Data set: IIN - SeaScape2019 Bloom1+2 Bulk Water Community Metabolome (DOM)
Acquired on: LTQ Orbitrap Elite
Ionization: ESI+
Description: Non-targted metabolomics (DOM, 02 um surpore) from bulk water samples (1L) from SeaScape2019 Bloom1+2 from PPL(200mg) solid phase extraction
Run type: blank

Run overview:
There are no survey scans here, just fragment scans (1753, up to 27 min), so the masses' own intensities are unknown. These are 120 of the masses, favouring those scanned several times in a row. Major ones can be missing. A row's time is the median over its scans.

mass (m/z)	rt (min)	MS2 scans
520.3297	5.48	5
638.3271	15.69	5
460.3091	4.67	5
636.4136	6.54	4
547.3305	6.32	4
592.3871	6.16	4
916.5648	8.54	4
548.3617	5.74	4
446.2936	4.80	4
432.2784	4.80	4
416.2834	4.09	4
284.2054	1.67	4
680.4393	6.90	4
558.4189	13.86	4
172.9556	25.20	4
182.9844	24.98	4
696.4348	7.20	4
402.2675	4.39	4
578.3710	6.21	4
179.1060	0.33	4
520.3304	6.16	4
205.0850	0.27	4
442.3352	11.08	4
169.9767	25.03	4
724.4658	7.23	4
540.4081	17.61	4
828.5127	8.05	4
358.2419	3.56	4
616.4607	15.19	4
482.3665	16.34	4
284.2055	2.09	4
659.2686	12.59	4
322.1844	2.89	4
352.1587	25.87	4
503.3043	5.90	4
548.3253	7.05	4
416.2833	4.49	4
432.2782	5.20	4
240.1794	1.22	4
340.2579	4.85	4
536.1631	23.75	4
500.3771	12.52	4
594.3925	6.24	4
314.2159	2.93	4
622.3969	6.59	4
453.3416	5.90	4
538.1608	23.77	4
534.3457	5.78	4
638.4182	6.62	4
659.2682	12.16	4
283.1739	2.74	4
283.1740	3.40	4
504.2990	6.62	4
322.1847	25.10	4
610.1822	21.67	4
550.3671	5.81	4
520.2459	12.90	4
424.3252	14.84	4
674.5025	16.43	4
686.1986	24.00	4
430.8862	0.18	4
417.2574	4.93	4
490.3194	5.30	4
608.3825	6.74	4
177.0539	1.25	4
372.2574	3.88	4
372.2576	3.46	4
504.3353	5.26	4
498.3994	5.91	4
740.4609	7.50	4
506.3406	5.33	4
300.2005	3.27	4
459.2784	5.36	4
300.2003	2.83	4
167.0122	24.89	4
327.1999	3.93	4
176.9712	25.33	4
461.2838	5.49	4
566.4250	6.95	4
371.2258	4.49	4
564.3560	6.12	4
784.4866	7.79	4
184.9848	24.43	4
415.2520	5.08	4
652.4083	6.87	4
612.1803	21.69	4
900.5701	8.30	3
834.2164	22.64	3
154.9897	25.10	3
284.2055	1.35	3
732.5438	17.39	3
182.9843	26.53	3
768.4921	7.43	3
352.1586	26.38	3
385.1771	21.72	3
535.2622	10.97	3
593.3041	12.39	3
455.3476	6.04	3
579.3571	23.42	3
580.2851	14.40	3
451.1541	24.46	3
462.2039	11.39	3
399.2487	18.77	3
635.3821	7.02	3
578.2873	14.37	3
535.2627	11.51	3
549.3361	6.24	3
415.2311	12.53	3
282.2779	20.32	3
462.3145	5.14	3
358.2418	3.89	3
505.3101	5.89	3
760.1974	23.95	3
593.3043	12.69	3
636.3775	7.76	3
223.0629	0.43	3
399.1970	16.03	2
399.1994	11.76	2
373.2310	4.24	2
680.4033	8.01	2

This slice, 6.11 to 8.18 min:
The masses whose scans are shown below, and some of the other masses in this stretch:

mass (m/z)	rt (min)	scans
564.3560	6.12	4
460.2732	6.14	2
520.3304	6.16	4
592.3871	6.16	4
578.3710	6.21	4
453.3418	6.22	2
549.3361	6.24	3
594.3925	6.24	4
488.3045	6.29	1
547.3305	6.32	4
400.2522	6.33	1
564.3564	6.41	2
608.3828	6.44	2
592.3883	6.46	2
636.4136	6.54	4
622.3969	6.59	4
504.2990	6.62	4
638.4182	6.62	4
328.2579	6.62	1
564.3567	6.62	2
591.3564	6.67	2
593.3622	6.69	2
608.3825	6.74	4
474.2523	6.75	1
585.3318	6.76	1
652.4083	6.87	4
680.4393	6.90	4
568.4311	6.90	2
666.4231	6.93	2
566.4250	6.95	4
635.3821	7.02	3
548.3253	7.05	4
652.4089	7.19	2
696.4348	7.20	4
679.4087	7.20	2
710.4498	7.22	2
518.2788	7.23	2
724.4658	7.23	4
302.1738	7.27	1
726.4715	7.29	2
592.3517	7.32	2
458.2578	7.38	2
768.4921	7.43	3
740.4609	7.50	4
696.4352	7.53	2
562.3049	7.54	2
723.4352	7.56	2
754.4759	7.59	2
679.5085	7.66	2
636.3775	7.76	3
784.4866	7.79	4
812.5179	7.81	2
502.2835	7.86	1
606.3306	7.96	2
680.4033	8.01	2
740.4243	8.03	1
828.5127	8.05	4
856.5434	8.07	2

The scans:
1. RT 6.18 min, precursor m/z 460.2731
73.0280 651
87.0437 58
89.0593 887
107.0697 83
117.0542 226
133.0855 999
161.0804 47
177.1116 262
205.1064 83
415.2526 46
Likely formula C19H38O11 ([M+NH4]+, ion C19H42NO11+). Confidence 0.96. Class: Carboxylic acids and derivatives.
Assigned peaks:
415.2526 C18H39O10+
205.1064 C9H17O5+
177.1116 C8H17O4+
161.0804 C7H13O4+
133.0855 C6H13O3+
117.0542 C5H9O3+
107.0697 C4H11O3+
89.0593 C4H9O2+
87.0437 C4H7O2+
73.0280 C3H5O2+
Structure candidates for C19H38O11 [M+NH4]+, most likely first:
0.21 O=COCCOCCOCCOCCOCCOCCOCCOCCOCCO (in silico)
0.79 none of these

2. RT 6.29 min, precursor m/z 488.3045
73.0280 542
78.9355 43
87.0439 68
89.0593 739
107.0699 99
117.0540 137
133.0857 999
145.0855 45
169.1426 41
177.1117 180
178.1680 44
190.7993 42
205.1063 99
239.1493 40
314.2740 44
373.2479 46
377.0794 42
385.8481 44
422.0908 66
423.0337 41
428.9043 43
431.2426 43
Ion formula C21H46NO11+; adduct and structure open. Confidence 0.96.
Assigned peaks:
205.1063 C9H17O5+
177.1117 C8H17O4+
145.0855 C7H13O3+
133.0857 C6H13O3+
117.0540 C5H9O3+
107.0699 C4H11O3+
89.0593 C4H9O2+
87.0439 C4H7O2+
73.0280 C3H5O2+
Structure candidates, most likely first:
0.27 CCOC(=O)CCOCCOCCOCCOCCOCCOCCOCCOCCO as [M+NH4]+
0.07 OCCOCCOCCOCCOCCOCCOCCOCCOCCOCC1CO1 as [M+NH4]+
0.03 NCOCCOCCOCCOCCOCCOCCOCCOCCOCCOCCO as [M+H]+
0.03 O=CCCOCCOCCOCCOCCOCCOCCOCCOCCOCCO as [M+NH4]+ (in silico)
0.60 none of these

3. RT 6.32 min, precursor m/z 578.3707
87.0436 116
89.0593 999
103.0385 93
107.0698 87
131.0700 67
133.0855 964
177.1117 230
Likely formula C25H52O13 ([M+NH4]+, ion C25H56NO13+). Confidence 0.99.
Assigned peaks:
177.1117 C8H17O4+
133.0855 C6H13O3+
131.0700 C6H11O3+
107.0698 C4H11O3+
103.0385 C4H7O3+
89.0593 C4H9O2+
87.0436 C4H7O2+

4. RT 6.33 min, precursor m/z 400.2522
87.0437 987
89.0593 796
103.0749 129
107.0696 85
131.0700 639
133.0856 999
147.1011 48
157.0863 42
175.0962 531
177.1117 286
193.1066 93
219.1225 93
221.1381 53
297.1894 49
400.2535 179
Likely formula C17H34O9 ([M+NH4]+, ion C17H38NO9+). Confidence 0.98.
Assigned peaks:
400.2535 precursor
297.1894 C13H29O7+
221.1381 C10H21O5+
219.1225 C10H19O5+
193.1066 C8H17O5+
177.1117 C8H17O4+
175.0962 C8H15O4+
157.0863 C8H13O3+
147.1011 C7H15O3+
133.0856 C6H13O3+
131.0700 C6H11O3+
107.0696 C4H11O3+
103.0749 C5H11O2+
89.0593 C4H9O2+
87.0437 C4H7O2+

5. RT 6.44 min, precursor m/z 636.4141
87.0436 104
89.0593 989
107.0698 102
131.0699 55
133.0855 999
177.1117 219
Likely formula C28H58O14 ([M+NH4]+, ion C28H62NO14+). Confidence 0.94. Class: Organooxygen compounds.
Assigned peaks:
177.1117 C8H17O4+
133.0855 C6H13O3+
131.0699 C6H11O3+
107.0698 C4H11O3+
89.0593 C4H9O2+
87.0436 C4H7O2+
Structure candidates for C28H58O14 [M+NH4]+, most likely first:
0.19 CCOCCOCCOCCOCCOCCOCCOCCOCCOCCOCCOCCOCCOCCO
0.13 OCCOCCOCCOCCOCCOCCOCCCCOCCOCCOCCOCCOCCOCCO (in silico)
0.68 none of these

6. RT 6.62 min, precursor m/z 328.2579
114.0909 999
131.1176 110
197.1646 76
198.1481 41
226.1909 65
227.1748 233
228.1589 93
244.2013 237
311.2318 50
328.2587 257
Likely formula C17H33N3O3 ([M+H]+, ion C17H34N3O3+). Confidence 0.93. Class: Fatty Acyls.
Assigned peaks:
328.2587 precursor
311.2318 C17H31N2O3+
244.2013 C12H26N3O2+
228.1589 C12H22NO3+
227.1748 C12H23N2O2+
226.1909 C12H24N3O+
198.1481 C11H20NO2+
197.1646 C11H21N2O+
131.1176 C6H15N2O+
114.0909 C6H12NO+
Structure candidates for C17H33N3O3 [M+H]+, most likely first:
0.15 CCCCC(=O)NCCCCCC(=O)NCCCCCC(N)=O (in silico)
0.85 none of these

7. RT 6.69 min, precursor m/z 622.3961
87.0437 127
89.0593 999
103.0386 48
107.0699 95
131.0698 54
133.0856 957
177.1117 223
Likely formula C27H56O14 ([M+NH4]+, ion C27H60NO14+). Confidence 0.95. Class: Organooxygen compounds.
Assigned peaks:
177.1117 C8H17O4+
133.0856 C6H13O3+
131.0698 C6H11O3+
107.0699 C4H11O3+
103.0386 C4H7O3+
89.0593 C4H9O2+
87.0437 C4H7O2+

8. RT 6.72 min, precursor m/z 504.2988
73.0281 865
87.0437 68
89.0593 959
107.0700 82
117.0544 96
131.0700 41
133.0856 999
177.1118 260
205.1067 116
Likely formula C21H42O12 ([M+NH4]+, ion C21H46NO12+). Confidence 0.93. Class: Carboxylic acids and derivatives.
Assigned peaks:
205.1067 C9H17O5+
177.1118 C8H17O4+
133.0856 C6H13O3+
131.0700 C6H11O3+
117.0544 C5H9O3+
107.0700 C4H11O3+
89.0593 C4H9O2+
87.0437 C4H7O2+
73.0281 C3H5O2+

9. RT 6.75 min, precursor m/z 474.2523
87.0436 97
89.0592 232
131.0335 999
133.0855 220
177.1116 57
Ion formula probably C19H40NO12+. Confidence 0.51.
Assigned peaks:
177.1116 C8H17O4+
133.0855 C6H13O3+
131.0335 C5H7O4+
89.0592 C4H9O2+
87.0436 C4H7O2+
Structure candidates for C19H36O12 [M+NH4]+, most likely first:
0.42 O=C(CC(=O)OCCOCCOCCOCCO)OCCOCCOCCOCCO
0.58 none of these

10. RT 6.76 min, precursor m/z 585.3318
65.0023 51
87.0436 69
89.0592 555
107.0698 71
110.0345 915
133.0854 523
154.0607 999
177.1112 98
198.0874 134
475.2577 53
Low-mass fragments fit 154.0607 C6H8N3O2+, 133.0854 C6H13O3+, 110.0345 C4H4N3O+, 107.0698 C4H11O3+, 89.0592 C4H9O2+, 87.0436 C4H7O2+. Possible markers: 133.0854 (polyethylene glycol unit), 89.0592 (polyethylene glycol unit).

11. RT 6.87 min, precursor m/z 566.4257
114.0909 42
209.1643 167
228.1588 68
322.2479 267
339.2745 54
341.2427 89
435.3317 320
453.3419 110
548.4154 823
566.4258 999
Likely formula C30H55N5O5 ([M+H]+, ion C30H56N5O5+). Confidence 0.84.
Assigned peaks:
566.4258 precursor
548.4154 C30H54N5O4+
453.3419 C24H45N4O4+
435.3317 C24H43N4O3+
341.2427 C18H33N2O4+
339.2745 C18H35N4O2+
322.2479 C18H32N3O2+
228.1588 C12H22NO3+
209.1643 C12H21N2O+
114.0909 C6H12NO+
Structure candidates for C30H55N5O5 [M+H]+, most likely first:
0.45 O=C1CCCCCNC(=O)CCCCCNC(=O)CCCCCNC(=O)CCCCCNC(=O)CCCCCN1
0.55 none of these

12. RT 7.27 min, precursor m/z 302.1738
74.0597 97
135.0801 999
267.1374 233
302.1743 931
Ion formula C18H24NO3+; adduct and structure open. Confidence 1.00. Class: Benzene and substituted derivatives.
Assigned peaks:
302.1743 precursor
267.1374 C18H19O2+
135.0801 C9H11O+
74.0597 C3H8NO+

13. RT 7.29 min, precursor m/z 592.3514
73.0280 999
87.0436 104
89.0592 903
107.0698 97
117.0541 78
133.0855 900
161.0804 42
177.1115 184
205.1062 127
Likely formula C25H50O14 ([M+NH4]+, ion C25H54NO14+). Confidence 0.98.
Assigned peaks:
205.1062 C9H17O5+
177.1115 C8H17O4+
161.0804 C7H13O4+
133.0855 C6H13O3+
117.0541 C5H9O3+
107.0698 C4H11O3+
89.0592 C4H9O2+
87.0436 C4H7O2+
73.0280 C3H5O2+
Structure candidates for C25H50O14 [M+NH4]+, most likely first:
0.19 O=COCCOCCOCCOCCOCCOCCOCCOCCOCCOCCOCCOCCO (in silico)
0.05 COC(=O)COCCOCCOCCOCCOCCOCCOCCOCCOCCOCCOCCO
0.04 O=C(O)CCOCCOCCOCCOCCOCCOCCOCCOCCOCCOCCOCCO
0.72 none of these

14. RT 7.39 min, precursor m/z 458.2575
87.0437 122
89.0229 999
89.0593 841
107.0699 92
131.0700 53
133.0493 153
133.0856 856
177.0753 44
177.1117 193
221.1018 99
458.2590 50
Ion formula probably C19H40NO11+. Confidence 0.61.
Assigned peaks:
458.2590 precursor
221.1018 C9H17O6+
177.1117 C8H17O4+
177.0753 C7H13O5+
133.0856 C6H13O3+
133.0493 C5H9O4+
131.0700 C6H11O3+
107.0699 C4H11O3+
89.0593 C4H9O2+
89.0229 C3H5O3+
87.0437 C4H7O2+
Structure candidates for C19H36O11 [M+NH4]+, most likely first:
0.11 O=C1OCCOCCOCCOCCOCCOCCOCCOCCOCCO1 (in silico)
0.89 none of these

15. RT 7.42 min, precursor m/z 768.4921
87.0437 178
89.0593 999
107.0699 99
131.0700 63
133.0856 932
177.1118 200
Likely formula C34H70O17 ([M+NH4]+, ion C34H74NO17+). Confidence 0.90. Class: Organooxygen compounds.
Assigned peaks:
177.1118 C8H17O4+
133.0856 C6H13O3+
131.0700 C6H11O3+
107.0699 C4H11O3+
89.0593 C4H9O2+
87.0437 C4H7O2+
Structure candidates for C34H70O17 [M+NH4]+, most likely first:
0.07 CCC(CO)(COCCOCCOCCOCCOCCOCCOCCO)COCCOCCOCCOCCOCCOCCOCCO (in silico)
0.04 CCC(COCCOCCOCCOCCO)(COCCOCCOCCOCCOCCO)COCCOCCOCCOCCOCCO (in silico)
0.89 none of these

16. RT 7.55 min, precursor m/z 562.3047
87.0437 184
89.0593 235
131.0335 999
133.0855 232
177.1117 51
Likely formula C23H44O14 ([M+NH4]+, ion C23H48NO14+). A better scan would help confirm this. Confidence 0.80.
Assigned peaks:
177.1117 C8H17O4+
133.0855 C6H13O3+
131.0335 C5H7O4+
89.0593 C4H9O2+
87.0437 C4H7O2+
Structure candidates for C23H44O14 [M+NH4]+, most likely first:
0.44 COC(=O)COCCOCCOCCOCCOCCOCCOCCOCCOCCOCC(=O)O
0.56 none of these

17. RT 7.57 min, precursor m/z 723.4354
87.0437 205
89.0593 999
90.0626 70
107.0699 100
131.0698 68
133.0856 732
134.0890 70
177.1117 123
Best structure, with high confidence: HO-PEG16-OH, OCCOCCOCCOCCOCCOCCOCCOCCOCCOCCOCCOCCOCCOCCOCCOCCO (C32H66O17, [M+H]+). Confidence 0.95. Class: Organooxygen compounds.
Assigned peaks:
177.1117 C8H17O4+ from *CCOCCOCCOCCO
133.0856 C6H13O3+ from *CCOCCOCCO
131.0698 C6H11O3+
107.0699 C4H11O3+ from *OCCOCCO
89.0593 C4H9O2+ from *CCOCCO
87.0437 C4H7O2+
Structure candidates for C32H66O17 [M+H]+, most likely first:
0.95 HO-PEG16-OH, OCCOCCOCCOCCOCCOCCOCCOCCOCCOCCOCCOCCOCCOCCOCCOCCO
0.05 none of these

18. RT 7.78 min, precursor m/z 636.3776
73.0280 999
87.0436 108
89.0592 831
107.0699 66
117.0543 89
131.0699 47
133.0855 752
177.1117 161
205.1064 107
Likely formula C27H54O15 ([M+NH4]+, ion C27H58NO15+). Confidence 0.98. Class: Carboxylic acids and derivatives.
Assigned peaks:
205.1064 C9H17O5+
177.1117 C8H17O4+
133.0855 C6H13O3+
131.0699 C6H11O3+
117.0543 C5H9O3+
107.0699 C4H11O3+
89.0592 C4H9O2+
87.0436 C4H7O2+
73.0280 C3H5O2+
Structure candidates for C27H54O15 [M+NH4]+, most likely first:
0.16 O=C(O)CCOCCOCCOCCOCCOCCOCCOCCOCCOCCOCCOCCOCCO
0.11 O=COCCOCCOCCOCCOCCOCCOCCOCCOCCOCCOCCOCCOCCO (in silico)
0.07 COC(=O)COCCOCCOCCOCCOCCOCCOCCOCCOCCOCCOCCOCCO
0.66 none of these

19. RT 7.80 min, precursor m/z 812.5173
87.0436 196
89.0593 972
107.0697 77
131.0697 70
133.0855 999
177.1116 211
Likely formula C36H74O18 ([M+NH4]+, ion C36H78NO18+). Confidence 0.89. Class: Organooxygen compounds.
Assigned peaks:
177.1116 C8H17O4+
133.0855 C6H13O3+
131.0697 C6H11O3+
107.0697 C4H11O3+
89.0593 C4H9O2+
87.0436 C4H7O2+

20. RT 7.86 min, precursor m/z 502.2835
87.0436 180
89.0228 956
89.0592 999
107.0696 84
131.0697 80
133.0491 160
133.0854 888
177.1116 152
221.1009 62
Ion formula probably C21H44NO12+. Confidence 0.66.
Assigned peaks:
221.1009 C9H17O6+
177.1116 C8H17O4+
133.0854 C6H13O3+
133.0491 C5H9O4+
131.0697 C6H11O3+
107.0696 C4H11O3+
89.0592 C4H9O2+
89.0228 C3H5O3+
87.0436 C4H7O2+

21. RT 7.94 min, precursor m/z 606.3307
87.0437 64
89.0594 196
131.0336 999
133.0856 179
Tentatively COC(=O)COCCOCCOCCOCCOCCOCCOCCOCCOCCOCCOCC(=O)O (C25H48O15, [M+NH4]+). A better scan would help confirm this. Confidence 0.53.
Assigned peaks:
133.0856 C6H13O3+
131.0336 C5H7O4+
89.0594 C4H9O2+
87.0437 C4H7O2+
Structure candidates for C25H48O15 [M+NH4]+, most likely first:
0.53 COC(=O)COCCOCCOCCOCCOCCOCCOCCOCCOCCOCCOCC(=O)O
0.47 none of these

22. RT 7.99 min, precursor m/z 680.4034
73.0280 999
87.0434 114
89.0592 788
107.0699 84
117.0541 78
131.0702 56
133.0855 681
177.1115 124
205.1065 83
Likely formula C29H58O16 ([M+NH4]+, ion C29H62NO16+). Confidence 0.91. Class: Carboxylic acids and derivatives.
Assigned peaks:
205.1065 C9H17O5+
177.1115 C8H17O4+
133.0855 C6H13O3+
131.0702 C6H11O3+
117.0541 C5H9O3+
107.0699 C4H11O3+
89.0592 C4H9O2+
87.0434 C4H7O2+
73.0280 C3H5O2+
Structure candidates for C29H58O16 [M+NH4]+, most likely first:
0.18 O=COCCOCCOCCOCCOCCOCCOCCOCCOCCOCCOCCOCCOCCOCCO (in silico)
0.07 O=C(O)CCOCCOCCOCCOCCOCCOCCOCCOCCOCCOCCOCCOCCOCCO
0.04 COC(=O)COCCOCCOCCOCCOCCOCCOCCOCCOCCOCCOCCOCCOCCO
0.71 none of these

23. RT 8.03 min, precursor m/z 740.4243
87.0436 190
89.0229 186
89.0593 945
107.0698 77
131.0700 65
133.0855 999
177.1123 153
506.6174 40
Low-mass fragments fit 133.0855 C6H13O3+, 131.0700 C6H11O3+, 107.0698 C4H11O3+, 89.0593 C4H9O2+, 89.0229 C3H5O3+, 87.0436 C4H7O2+. Possible markers: 133.0855 (polyethylene glycol unit), 89.0593 (polyethylene glycol unit).

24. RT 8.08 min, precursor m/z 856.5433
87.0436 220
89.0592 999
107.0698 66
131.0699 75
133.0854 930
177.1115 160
Ion formula probably C38H82NO19+. Confidence 0.66. Class: Organooxygen compounds.
Assigned peaks:
177.1115 C8H17O4+
133.0854 C6H13O3+
131.0699 C6H11O3+
107.0698 C4H11O3+
89.0592 C4H9O2+
87.0436 C4H7O2+
Structure candidates for C38H78O19 [M+NH4]+, most likely first:
0.08 CCC(CO)(COCCOCCOCCOCCOCCOCCOCCOCCO)COCCOCCOCCOCCOCCOCCOCCOCCO (in silico)
0.04 OCCOCCOCCOCCOCCOCCOCCOCCOCCCCOCCOCCOCCOCCOCCOCCOCCOCCOCCO
0.88 none of these

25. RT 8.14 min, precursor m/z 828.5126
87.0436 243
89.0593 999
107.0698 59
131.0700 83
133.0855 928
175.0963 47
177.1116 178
Likely OCCOCCOCCOCCOCCOCCOCCOCCOCCOCCOCCOCCOCCOCCOCCOCCOCCOCCO (C36H74O19, [M+NH4]+). Confidence 0.70. Class: Organooxygen compounds.
Assigned peaks:
177.1116 C8H17O4+ from *CCOCCOCCOCCO
175.0963 C8H15O4+
133.0855 C6H13O3+ from *CCOCCOCCO
131.0700 C6H11O3+
107.0698 C4H11O3+ from *OCCOCCO
89.0593 C4H9O2+ from *CCOCCO
87.0436 C4H7O2+
Structure candidates for C36H74O19 [M+NH4]+, most likely first:
0.70 OCCOCCOCCOCCOCCOCCOCCOCCOCCOCCOCCOCCOCCOCCOCCOCCOCCOCCO
0.30 none of these

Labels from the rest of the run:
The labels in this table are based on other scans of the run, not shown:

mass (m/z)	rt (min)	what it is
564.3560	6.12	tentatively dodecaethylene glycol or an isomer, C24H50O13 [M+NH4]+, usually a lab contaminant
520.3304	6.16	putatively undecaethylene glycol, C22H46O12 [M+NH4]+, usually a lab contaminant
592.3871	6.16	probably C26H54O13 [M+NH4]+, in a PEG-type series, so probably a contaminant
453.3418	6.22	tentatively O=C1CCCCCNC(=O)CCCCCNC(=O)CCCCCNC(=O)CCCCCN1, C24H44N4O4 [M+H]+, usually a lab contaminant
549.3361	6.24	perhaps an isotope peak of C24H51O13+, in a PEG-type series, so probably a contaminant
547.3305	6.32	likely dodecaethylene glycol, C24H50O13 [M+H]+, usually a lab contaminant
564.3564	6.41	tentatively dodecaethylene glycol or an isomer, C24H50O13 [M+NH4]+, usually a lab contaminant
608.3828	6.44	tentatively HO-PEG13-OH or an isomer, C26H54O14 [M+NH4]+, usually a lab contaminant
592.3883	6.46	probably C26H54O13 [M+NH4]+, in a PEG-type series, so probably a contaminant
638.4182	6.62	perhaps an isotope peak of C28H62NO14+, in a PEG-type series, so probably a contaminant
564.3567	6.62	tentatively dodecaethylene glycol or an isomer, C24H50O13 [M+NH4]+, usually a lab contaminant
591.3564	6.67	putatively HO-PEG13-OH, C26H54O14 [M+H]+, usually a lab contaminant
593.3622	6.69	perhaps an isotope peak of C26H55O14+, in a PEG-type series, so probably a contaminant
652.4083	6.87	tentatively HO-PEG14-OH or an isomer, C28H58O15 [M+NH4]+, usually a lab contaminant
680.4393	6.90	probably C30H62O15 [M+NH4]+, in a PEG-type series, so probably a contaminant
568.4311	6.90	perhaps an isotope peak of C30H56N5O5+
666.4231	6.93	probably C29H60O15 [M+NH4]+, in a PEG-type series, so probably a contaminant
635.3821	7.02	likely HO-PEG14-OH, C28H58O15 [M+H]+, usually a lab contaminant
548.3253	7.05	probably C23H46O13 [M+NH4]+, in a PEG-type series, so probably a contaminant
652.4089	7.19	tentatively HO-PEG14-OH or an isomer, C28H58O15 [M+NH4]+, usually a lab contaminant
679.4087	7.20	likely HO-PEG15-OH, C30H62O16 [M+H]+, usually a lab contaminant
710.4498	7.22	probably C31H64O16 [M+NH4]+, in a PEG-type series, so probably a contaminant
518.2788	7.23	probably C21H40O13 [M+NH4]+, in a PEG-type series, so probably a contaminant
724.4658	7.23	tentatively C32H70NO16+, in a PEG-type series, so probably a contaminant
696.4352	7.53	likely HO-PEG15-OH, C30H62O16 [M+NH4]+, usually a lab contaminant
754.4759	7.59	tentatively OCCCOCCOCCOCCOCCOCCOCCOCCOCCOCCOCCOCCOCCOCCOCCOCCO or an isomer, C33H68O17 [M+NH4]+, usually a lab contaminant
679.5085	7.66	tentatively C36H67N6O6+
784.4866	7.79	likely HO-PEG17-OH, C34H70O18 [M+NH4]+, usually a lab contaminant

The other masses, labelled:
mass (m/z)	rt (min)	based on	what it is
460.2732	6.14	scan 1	probably C19H38O11 [M+NH4]+, in a PEG-type series, so probably a contaminant
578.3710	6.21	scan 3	probably C25H52O13 [M+NH4]+, in a PEG-type series, so probably a contaminant
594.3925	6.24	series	probably an ethoxylated polymer, one of a series 44.026 Da apart in neutral mass
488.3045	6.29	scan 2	C21H46NO11+
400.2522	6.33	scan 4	probably C17H34O9 [M+NH4]+
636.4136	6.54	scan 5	probably C28H58O14 [M+NH4]+, in a PEG-type series, so probably a contaminant
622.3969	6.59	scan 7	probably C27H56O14 [M+NH4]+, in a PEG-type series, so probably a contaminant
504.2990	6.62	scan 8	probably C21H42O12 [M+NH4]+, in a PEG-type series, so probably a contaminant
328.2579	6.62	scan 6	probably C17H33N3O3 [M+H]+
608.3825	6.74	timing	probably [M+NH4]+ of the molecule that gives 591.3564 (putatively HO-PEG13-OH), usually a lab contaminant
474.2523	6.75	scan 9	tentatively C19H40NO12+, in a PEG-type series, so probably a contaminant
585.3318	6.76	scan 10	unassigned
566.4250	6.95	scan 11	probably C30H55N5O5 [M+H]+
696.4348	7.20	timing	probably [M+NH4]+ of the molecule that gives 679.4087 (likely HO-PEG15-OH), usually a lab contaminant
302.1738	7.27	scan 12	C18H24NO3+
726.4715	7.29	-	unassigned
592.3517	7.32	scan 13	probably C25H50O14 [M+NH4]+, in a PEG-type series, so probably a contaminant
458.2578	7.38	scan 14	tentatively C19H40NO11+
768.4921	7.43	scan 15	probably C34H70O17 [M+NH4]+, in a PEG-type series, so probably a contaminant
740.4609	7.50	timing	probably [M+NH4]+ of the molecule that gives 723.4352 (HO-PEG16-OH), usually a lab contaminant
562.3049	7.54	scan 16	probably C23H44O14 [M+NH4]+, in a PEG-type series, so probably a contaminant
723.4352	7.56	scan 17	HO-PEG16-OH, C32H66O17 [M+H]+, usually a lab contaminant
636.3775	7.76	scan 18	probably C27H54O15 [M+NH4]+, in a PEG-type series, so probably a contaminant
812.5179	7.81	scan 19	probably C36H74O18 [M+NH4]+, in a PEG-type series, so probably a contaminant
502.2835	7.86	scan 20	tentatively C21H44NO12+
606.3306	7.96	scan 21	tentatively COC(=O)COCCOCCOCCOCCOCCOCCOCCOCCOCCOCCOCC(=O)O, C25H48O15 [M+NH4]+, usually a lab contaminant
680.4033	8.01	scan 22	probably C29H58O16 [M+NH4]+, in a PEG-type series, so probably a contaminant
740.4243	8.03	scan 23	unassigned
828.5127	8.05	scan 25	likely OCCOCCOCCOCCOCCOCCOCCOCCOCCOCCOCCOCCOCCOCCOCCOCCOCCOCCO, C36H74O19 [M+NH4]+, usually a lab contaminant
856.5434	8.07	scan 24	tentatively C38H82NO19+, in a PEG-type series, so probably a contaminant

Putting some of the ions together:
- At 6.67 min, 2 masses probably come from one molecule, putatively HO-PEG13-OH (C26H54O14), usually a lab contaminant: 591.3564 [M+H]+ and 608.3825 [M+NH4]+.
- At 7.20 min, 2 masses probably come from one molecule, likely HO-PEG15-OH (C30H62O16), usually a lab contaminant: 679.4087 [M+H]+ and 696.4348 [M+NH4]+.
- At 7.56 min, 2 masses probably come from one molecule, HO-PEG16-OH (C32H66O17), usually a lab contaminant: 723.4352 [M+H]+ and 740.4609 [M+NH4]+.